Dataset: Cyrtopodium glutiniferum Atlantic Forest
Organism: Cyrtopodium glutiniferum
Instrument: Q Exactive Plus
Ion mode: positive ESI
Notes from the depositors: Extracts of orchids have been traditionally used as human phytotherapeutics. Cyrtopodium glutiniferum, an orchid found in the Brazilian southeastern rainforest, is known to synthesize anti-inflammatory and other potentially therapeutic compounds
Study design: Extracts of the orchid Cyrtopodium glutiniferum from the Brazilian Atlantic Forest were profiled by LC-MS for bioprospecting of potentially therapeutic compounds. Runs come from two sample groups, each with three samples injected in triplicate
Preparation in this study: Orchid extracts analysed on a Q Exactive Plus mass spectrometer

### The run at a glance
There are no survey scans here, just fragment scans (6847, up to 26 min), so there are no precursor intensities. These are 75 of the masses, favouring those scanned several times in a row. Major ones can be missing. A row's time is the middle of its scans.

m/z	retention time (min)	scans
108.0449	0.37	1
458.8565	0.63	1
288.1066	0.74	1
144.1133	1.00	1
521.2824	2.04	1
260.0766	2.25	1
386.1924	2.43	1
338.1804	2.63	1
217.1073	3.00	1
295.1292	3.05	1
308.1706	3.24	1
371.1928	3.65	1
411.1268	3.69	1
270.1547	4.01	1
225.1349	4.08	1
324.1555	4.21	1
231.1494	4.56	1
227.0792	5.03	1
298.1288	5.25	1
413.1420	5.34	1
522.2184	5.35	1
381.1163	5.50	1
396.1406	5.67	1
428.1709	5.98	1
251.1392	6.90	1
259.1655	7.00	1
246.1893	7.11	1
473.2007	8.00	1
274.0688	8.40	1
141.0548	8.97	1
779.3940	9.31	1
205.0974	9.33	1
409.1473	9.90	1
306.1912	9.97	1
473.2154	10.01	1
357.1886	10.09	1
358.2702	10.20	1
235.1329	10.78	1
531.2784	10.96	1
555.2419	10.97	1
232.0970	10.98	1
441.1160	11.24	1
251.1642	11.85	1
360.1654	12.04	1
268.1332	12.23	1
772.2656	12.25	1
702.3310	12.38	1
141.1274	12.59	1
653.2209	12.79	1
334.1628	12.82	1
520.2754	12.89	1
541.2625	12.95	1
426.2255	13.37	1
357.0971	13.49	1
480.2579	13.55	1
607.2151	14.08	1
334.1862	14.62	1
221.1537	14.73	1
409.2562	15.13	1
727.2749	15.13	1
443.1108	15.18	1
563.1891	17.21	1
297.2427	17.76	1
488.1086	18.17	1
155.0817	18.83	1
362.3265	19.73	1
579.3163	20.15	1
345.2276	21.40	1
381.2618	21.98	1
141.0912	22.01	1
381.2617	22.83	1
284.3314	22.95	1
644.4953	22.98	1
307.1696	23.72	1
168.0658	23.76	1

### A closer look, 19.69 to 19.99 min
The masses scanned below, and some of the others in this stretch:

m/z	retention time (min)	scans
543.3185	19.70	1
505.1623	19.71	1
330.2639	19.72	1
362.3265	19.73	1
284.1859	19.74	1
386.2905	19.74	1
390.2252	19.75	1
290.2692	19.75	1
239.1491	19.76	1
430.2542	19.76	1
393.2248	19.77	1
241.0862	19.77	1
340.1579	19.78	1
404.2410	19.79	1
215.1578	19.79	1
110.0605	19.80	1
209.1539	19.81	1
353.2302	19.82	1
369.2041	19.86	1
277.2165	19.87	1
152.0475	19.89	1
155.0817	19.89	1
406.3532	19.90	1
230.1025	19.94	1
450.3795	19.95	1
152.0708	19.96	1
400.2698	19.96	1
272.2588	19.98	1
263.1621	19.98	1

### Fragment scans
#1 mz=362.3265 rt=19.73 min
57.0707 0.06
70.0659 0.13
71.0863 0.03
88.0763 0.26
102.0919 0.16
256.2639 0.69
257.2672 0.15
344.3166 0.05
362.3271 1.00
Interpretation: Likely formula C20H43NO4 ([M+H]+, ion C20H44NO4+). Confidence 0.96.
Annotated peaks: 362.3271 precursor; 344.3166 C20H42NO3+ (H2O lost); 256.2639 C16H34NO+ (C4H10O3 lost); 102.0919 C5H12NO+; 88.0763 C4H10NO+; 71.0863 C5H11+; 70.0659 C4H8N+; 57.0707 C4H9+
Ranked candidates for C20H43NO4 [M+H]+: CCCCCCCCCCCCN(CCO)CCOCCOCCO (in silico), p=0.15; CCCCCCCCCCCCN(CCOCCO)CCOCCO, p=0.06; something else, p=0.79

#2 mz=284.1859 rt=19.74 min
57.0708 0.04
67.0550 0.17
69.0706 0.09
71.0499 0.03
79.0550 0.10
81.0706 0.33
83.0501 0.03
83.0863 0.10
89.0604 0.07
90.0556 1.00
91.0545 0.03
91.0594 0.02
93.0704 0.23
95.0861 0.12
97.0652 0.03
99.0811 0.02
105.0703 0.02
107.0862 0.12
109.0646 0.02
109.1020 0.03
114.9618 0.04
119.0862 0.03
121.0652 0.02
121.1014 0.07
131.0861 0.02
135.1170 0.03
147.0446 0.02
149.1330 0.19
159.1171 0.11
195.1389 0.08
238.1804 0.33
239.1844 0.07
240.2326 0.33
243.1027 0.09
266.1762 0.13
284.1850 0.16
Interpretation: Ion formula C15H26NO4+; adduct and structure open. Confidence 0.99.
Annotated peaks: 284.1850 precursor; 266.1762 C15H24NO3+ (H2O lost); 238.1804 C14H24NO2+ (CH2O2 lost); 195.1389 C12H19O2+ (C3H7NO2 lost); 159.1171 C12H15+; 149.1330 C11H17+ (C4H9NO4 lost); 121.1014 C9H13+ (C6H13NO4 lost); 107.0862 C8H11+ (C7H15NO4 lost); 95.0861 C7H11+ (C8H15NO4 lost); 93.0704 C7H9+ (C8H17NO4 lost); 90.0556 C3H8NO2+ (C12H18O2 lost); 83.0863 C6H11+; 81.0706 C6H9+; 79.0550 C6H7+; 69.0706 C5H9+; 67.0550 C5H7+

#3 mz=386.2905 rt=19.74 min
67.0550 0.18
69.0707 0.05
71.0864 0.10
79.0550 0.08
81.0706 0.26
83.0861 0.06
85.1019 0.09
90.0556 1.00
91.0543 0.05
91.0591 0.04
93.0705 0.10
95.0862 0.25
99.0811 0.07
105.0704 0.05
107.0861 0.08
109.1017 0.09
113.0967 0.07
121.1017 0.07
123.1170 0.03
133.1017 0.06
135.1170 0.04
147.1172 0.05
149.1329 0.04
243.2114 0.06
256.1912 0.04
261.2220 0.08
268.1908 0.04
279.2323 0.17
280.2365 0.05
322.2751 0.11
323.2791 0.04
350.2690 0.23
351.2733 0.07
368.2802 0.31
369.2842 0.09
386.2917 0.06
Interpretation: Ion formula C21H40NO5+; adduct and structure open. Confidence 1.00. Class: Carboxylic acids and derivatives.
Annotated peaks: 386.2917 precursor; 368.2802 C21H38NO4+ (H2O lost); 322.2751 C20H36NO2+ (CH2O2 + H2O lost); 279.2323 C18H31O2+ (C3H9NO3 lost); 261.2220 C18H29O+; 243.2114 C18H27+; 149.1329 C11H17+; 147.1172 C11H15+; 133.1017 C10H13+; 121.1017 C9H13+; 113.0967 C7H13O+; 109.1017 C8H13+; 107.0861 C8H11+; 105.0704 C8H9+; 99.0811 C6H11O+; 95.0862 C7H11+; 93.0705 C7H9+; 91.0543 C7H7+; 90.0556 C3H8NO2+; 85.1019 C6H13+; 83.0861 C6H11+; 81.0706 C6H9+; 79.0550 C6H7+; 71.0864 C5H11+; 69.0707 C5H9+; 67.0550 C5H7+

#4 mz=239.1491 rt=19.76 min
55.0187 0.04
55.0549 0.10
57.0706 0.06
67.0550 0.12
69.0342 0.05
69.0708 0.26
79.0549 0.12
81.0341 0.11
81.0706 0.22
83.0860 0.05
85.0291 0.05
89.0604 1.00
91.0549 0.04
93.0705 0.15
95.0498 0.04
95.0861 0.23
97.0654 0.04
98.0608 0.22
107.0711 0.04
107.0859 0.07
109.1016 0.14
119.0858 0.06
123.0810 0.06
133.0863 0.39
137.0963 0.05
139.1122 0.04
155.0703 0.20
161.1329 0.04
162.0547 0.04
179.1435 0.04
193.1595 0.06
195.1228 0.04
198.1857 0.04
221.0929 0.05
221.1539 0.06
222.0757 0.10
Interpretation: Likely formula C10H22O6 ([M+H]+, ion C10H23O6+). Confidence 0.99.
Annotated peaks: 155.0703 C8H11O3+; 139.1122 C9H15O+; 137.0963 C9H13O+; 133.0863 C6H13O3+ (C4H10O3 lost); 123.0810 C8H11O+; 119.0858 C9H11+; 109.1016 C8H13+; 107.0859 C8H11+; 97.0654 C6H9O+; 95.0861 C7H11+; 93.0705 C7H9+; 89.0604 C4H9O2+ (C6H14O4 lost); 85.0291 C4H5O2+; 83.0860 C6H11+; 81.0706 C6H9+; 81.0341 C5H5O+; 79.0549 C6H7+; 69.0708 C5H9+; 69.0342 C4H5O+; 67.0550 C5H7+; 57.0706 C4H9+ (C6H14O6 lost); 55.0549 C4H7+; 55.0187 C3H3O+

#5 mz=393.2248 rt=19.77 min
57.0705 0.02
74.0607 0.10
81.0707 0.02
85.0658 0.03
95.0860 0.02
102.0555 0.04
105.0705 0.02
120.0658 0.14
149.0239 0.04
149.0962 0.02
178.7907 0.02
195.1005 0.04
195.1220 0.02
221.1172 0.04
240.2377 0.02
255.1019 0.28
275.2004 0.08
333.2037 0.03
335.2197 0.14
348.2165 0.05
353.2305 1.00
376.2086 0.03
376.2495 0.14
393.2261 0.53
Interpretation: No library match. No formula scored well. By mass alone: 120.0658 C4H10NO3+, 74.0607 C3H8NO+.

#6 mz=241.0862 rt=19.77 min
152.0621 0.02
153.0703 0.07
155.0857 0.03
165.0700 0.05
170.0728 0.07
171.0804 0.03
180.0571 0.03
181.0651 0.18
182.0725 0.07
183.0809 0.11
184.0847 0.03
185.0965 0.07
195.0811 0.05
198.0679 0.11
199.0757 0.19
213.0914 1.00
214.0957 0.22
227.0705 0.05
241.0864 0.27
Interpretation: Ion formula C15H13O3+; adduct and structure open. Confidence 1.00.
Annotated peaks: 241.0864 precursor; 227.0705 C14H11O3+ (CH2 lost); 213.0914 C14H13O2+ (CO lost); 199.0757 C13H11O2+ (C2H2O lost); 198.0679 C13H10O2+•; 195.0811 C14H11O+ (CH2O2 lost); 185.0965 C13H13O+ (C2O2 lost); 183.0809 C13H11O+ (C2H2O2 lost); 181.0651 C13H9O+ (C2H4O2 lost); 165.0700 C13H9+ (C2H4O3 lost); 153.0703 C12H9+ (C3H4O3 lost)

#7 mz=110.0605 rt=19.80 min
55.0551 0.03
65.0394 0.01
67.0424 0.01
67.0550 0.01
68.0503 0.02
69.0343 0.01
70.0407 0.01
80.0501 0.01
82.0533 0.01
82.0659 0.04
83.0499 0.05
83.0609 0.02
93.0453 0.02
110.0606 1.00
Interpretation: Ion formula C6H8NO+; adduct and structure open. Confidence 0.95.
Annotated peaks: 110.0606 precursor; 83.0499 C5H7O+ (HCN lost); 82.0659 C5H8N+ (CO lost); 80.0501 C5H6N+ (CH2O lost); 69.0343 C4H5O+ (C2H3N lost); 68.0503 C4H6N+ (C2H2O lost); 67.0550 C5H7+ (HNCO lost); 65.0394 C5H5+ (CH3NO lost); 55.0551 C4H7+ (C2HNO lost)

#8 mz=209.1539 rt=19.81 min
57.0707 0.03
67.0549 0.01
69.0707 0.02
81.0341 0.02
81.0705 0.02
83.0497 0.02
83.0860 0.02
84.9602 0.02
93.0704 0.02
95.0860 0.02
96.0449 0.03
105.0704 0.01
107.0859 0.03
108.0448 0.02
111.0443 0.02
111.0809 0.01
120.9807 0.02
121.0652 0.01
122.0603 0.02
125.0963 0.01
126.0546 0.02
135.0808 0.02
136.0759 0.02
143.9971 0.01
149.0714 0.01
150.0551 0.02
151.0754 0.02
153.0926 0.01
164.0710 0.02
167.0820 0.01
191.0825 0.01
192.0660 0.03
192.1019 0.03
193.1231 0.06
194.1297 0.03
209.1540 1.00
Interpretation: Ion formula C13H21O2+; adduct and structure open. Confidence 0.98.
Annotated peaks: 209.1540 precursor; 193.1231 C12H17O2+ (CH4 lost); 153.0926 C9H13O2+ (C4H8 lost); 151.0754 C9H11O2+ (C4H10 lost); 135.0808 C9H11O+ (C4H10O lost); 125.0963 C8H13O+ (C5H8O lost); 121.0652 C8H9O+ (C5H12O lost); 111.0809 C7H11O+ (C6H10O lost); 111.0443 C6H7O2+ (C7H14 lost); 107.0859 C8H11+ (C5H10O2 lost); 105.0704 C8H9+ (C5H12O2 lost); 95.0860 C7H11+ (C6H10O2 lost); 93.0704 C7H9+ (C6H12O2 lost); 83.0860 C6H11+ (C7H10O2 lost); 83.0497 C5H7O+ (C8H14O lost); 81.0705 C6H9+ (C7H12O2 lost); 81.0341 C5H5O+ (C8H16O lost); 69.0707 C5H9+ (C8H12O2 lost); 67.0549 C5H7+ (C8H14O2 lost); 57.0707 C4H9+ (C9H12O2 lost)
Ranked candidates for C13H20O2 [M+H]+: CC(=O)C=CC12OC1(C)CCCC2(C)C, p=0.20; Carvyl propionate, C=C(C)C1CC=C(C)C(OC(=O)CC)C1, p=0.04; something else, p=0.76

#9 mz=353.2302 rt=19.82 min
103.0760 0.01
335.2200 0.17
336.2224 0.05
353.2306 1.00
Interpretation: Ion formula C18H34NaO5+; adduct and structure open. Confidence 0.94.
Annotated peaks: 353.2306 precursor; 335.2200 C18H32NaO4+ (H2O lost); 103.0760 C5H11O2+

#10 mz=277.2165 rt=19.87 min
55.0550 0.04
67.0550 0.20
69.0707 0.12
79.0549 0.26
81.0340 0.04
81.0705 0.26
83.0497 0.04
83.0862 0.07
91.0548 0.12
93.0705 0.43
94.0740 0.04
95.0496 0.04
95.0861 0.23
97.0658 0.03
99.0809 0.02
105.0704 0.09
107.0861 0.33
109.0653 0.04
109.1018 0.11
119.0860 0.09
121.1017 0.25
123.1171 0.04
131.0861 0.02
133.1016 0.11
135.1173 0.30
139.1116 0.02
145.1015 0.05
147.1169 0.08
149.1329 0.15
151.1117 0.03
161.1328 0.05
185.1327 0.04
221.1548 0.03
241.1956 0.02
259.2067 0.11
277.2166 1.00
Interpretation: Ion formula C18H29O2+; adduct and structure open. Confidence 1.00.
Annotated peaks: 277.2166 precursor; 259.2067 C18H27O+ (H2O lost); 241.1956 C18H25+ (2 H2O lost); 221.1548 C14H21O2+ (C4H8 lost); 161.1328 C12H17+ (C6H12O2 lost); 151.1117 C10H15O+ (C8H14O lost); 149.1329 C11H17+ (C7H12O2 lost); 147.1169 C11H15+ (C7H14O2 lost); 145.1015 C11H13+ (C7H16O2 lost); 139.1116 C9H15O+ (C9H14O lost); 135.1173 C10H15+ (C8H14O2 lost); 133.1016 C10H13+ (C8H16O2 lost); 131.0861 C10H11+ (C8H18O2 lost); 123.1171 C9H15+ (C9H14O2 lost); 121.1017 C9H13+ (C9H16O2 lost); 119.0860 C9H11+ (C9H18O2 lost); 109.1018 C8H13+ (C10H16O2 lost); 109.0653 C7H9O+ (C11H20O lost); 107.0861 C8H11+ (C10H18O2 lost); 105.0704 C8H9+ (C10H20O2 lost); 99.0809 C6H11O+ (C12H18O lost); 97.0658 C6H9O+ (C12H20O lost); 95.0861 C7H11+ (C11H18O2 lost); 95.0496 C6H7O+ (C12H22O lost); 93.0705 C7H9+ (C11H20O2 lost); 91.0548 C7H7+ (C11H22O2 lost); 83.0862 C6H11+ (C12H18O2 lost); 83.0497 C5H7O+ (C13H22O lost); 81.0705 C6H9+ (C12H20O2 lost); 81.0340 C5H5O+ (C13H24O lost); 79.0549 C6H7+ (C12H22O2 lost); 69.0707 C5H9+; 67.0550 C5H7+; 55.0550 C4H7+

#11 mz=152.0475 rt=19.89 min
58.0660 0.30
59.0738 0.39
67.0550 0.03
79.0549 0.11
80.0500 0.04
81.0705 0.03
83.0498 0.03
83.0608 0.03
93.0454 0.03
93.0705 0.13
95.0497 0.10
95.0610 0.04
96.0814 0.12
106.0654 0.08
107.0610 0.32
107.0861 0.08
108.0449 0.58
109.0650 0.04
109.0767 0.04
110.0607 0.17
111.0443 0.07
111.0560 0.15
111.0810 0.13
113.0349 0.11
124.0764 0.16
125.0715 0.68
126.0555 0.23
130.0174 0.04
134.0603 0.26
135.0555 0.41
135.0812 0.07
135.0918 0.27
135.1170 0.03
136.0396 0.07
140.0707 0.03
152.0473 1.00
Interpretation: Ion formula probably C6H11KNO+. Another ion of the same compound would help confirm this.

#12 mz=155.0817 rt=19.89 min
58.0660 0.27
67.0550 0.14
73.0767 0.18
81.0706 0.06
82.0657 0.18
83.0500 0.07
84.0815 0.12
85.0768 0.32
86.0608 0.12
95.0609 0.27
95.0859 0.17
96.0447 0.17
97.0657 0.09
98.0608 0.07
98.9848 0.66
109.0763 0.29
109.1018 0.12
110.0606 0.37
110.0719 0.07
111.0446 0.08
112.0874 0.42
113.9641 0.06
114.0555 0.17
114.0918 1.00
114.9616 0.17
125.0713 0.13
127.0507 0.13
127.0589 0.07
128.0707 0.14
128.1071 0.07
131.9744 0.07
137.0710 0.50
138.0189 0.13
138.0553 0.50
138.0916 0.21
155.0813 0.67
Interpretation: Ion formula C7H11N2O2+; adduct and structure open. Confidence 0.99.
Annotated peaks: 155.0813 precursor; 138.0553 C7H8NO2+ (NH3 lost); 137.0710 C7H9N2O+ (H2O lost); 128.0707 C6H10NO2+ (HCN lost); 127.0507 C5H7N2O2+ (C2H4 lost); 125.0713 C6H9N2O+ (CH2O lost); 114.0555 C5H8NO2+ (C2H3N lost); 111.0446 C6H7O2+ (CH4N2 lost); 110.0606 C6H8NO+ (CH3NO lost); 109.0763 C6H9N2+ (CH2O2 lost); 98.0608 C5H8NO+ (C2H3NO lost); 97.0657 C6H9O+ (CH2N2O lost); 96.0447 C5H6NO+ (C2H5NO lost); 95.0609 C5H7N2+ (C2H4O2 lost); 86.0608 C4H8NO+ (C3H3NO lost); 85.0768 C4H9N2+ (C3H2O2 lost); 84.0815 C5H10N+ (C2HNO2 lost); 83.0500 C5H7O+ (C2H4N2O lost); 82.0657 C5H8N+ (C2H3NO2 lost); 81.0706 C6H9+ (CH2N2O2 lost); 73.0767 C3H9N2+ (C4H2O2 lost); 67.0550 C5H7+ (C2H4N2O2 lost); 58.0660 C3H8N+ (C4H3NO2 lost)

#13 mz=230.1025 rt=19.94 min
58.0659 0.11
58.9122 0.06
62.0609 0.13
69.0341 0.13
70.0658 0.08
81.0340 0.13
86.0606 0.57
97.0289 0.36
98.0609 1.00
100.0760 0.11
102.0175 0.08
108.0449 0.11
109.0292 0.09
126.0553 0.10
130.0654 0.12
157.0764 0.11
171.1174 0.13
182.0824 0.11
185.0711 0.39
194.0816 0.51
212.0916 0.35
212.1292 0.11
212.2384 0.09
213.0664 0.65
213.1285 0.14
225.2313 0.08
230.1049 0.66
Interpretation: Ion formula C10H16NO5+; adduct and structure open. Confidence 0.99.
Annotated peaks: 230.1049 precursor; 194.0816 C10H12NO3+ (2 H2O lost); 182.0824 C9H12NO3+ (CH4O2 lost); 130.0654 C9H8N+; 126.0553 C6H8NO2+ (C4H8O3 lost); 109.0292 C6H5O2+ (C4H11NO3 lost); 108.0449 C6H6NO+ (C4H10O4 lost); 100.0760 C5H10NO+ (C5H6O4 lost); 98.0609 C5H8NO+ (C5H8O4 lost); 97.0289 C5H5O2+ (C5H11NO3 lost); 86.0606 C4H8NO+ (C6H8O4 lost); 81.0340 C5H5O+ (C5H11NO4 lost); 70.0658 C4H8N+ (C6H8O5 lost); 69.0341 C4H5O+ (C6H11NO4 lost); 62.0609 C2H8NO+ (C8H8O4 lost); 58.0659 C3H8N+ (C7H8O5 lost)

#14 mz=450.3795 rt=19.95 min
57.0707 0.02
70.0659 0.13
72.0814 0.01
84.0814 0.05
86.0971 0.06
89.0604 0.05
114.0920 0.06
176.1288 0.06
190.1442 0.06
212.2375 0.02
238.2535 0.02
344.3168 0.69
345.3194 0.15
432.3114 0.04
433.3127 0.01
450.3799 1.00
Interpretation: [M+H]+ of C24H51NO6; a weak lead is CCCCCCCCCCCCN(CCOCCOCCO)CCOCCOCCO or something close to it. Confidence 0.63.
Annotated peaks: 450.3799 precursor; 344.3168 C20H42NO3+ (C4H10O3 lost); 190.1442 C9H20NO3+; 176.1288 C8H18NO3+; 114.0920 C6H12NO+; 86.0971 C5H12N+; 84.0814 C5H10N+; 70.0659 C4H8N+

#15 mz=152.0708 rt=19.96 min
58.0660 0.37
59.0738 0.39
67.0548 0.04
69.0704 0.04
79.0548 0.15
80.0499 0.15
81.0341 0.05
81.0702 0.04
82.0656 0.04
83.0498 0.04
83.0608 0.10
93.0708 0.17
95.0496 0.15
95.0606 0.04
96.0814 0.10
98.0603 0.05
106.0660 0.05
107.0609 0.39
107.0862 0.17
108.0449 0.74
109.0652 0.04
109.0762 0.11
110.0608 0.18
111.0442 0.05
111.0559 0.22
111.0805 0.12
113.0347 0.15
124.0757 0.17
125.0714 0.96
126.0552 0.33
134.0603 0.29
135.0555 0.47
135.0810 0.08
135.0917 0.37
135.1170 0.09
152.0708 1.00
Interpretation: Ion formula C8H10NO2+; adduct and structure open.

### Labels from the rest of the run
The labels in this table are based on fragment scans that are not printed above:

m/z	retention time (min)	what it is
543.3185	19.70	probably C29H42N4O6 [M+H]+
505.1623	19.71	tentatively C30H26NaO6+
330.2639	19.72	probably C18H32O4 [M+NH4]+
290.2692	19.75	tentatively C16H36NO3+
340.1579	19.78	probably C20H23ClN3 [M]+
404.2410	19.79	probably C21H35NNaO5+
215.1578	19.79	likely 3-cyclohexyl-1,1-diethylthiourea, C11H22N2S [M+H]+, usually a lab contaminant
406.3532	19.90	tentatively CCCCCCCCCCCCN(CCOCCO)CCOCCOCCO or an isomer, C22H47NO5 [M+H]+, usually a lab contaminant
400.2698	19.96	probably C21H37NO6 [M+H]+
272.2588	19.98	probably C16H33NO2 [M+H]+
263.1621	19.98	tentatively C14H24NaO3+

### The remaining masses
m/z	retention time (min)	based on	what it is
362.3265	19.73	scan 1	probably C20H43NO4 [M+H]+
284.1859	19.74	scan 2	C15H26NO4+
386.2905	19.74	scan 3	C21H40NO5+
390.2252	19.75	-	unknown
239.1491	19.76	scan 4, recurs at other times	probably C10H22O6 [M+H]+ (perhaps background, or a peak's tail)
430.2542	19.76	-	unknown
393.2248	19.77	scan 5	unknown
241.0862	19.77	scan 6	C15H13O3+
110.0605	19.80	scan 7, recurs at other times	C6H8NO+ (perhaps background, or a peak's tail)
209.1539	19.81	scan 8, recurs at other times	C13H21O2+ (perhaps background, or a peak's tail)
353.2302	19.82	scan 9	C18H34NaO5+
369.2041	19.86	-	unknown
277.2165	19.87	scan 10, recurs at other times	C18H29O2+ (perhaps background, or a peak's tail)
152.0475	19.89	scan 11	tentatively C6H11KNO+
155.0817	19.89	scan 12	C7H11N2O2+
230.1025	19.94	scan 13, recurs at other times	C10H16NO5+ (perhaps background, or a peak's tail)
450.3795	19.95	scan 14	tentatively CCCCCCCCCCCCN(CCOCCOCCO)CCOCCOCCO or an isomer, C24H51NO6 [M+H]+, usually a lab contaminant
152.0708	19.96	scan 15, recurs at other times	probably C8H10NO2+ (perhaps background, or a peak's tail)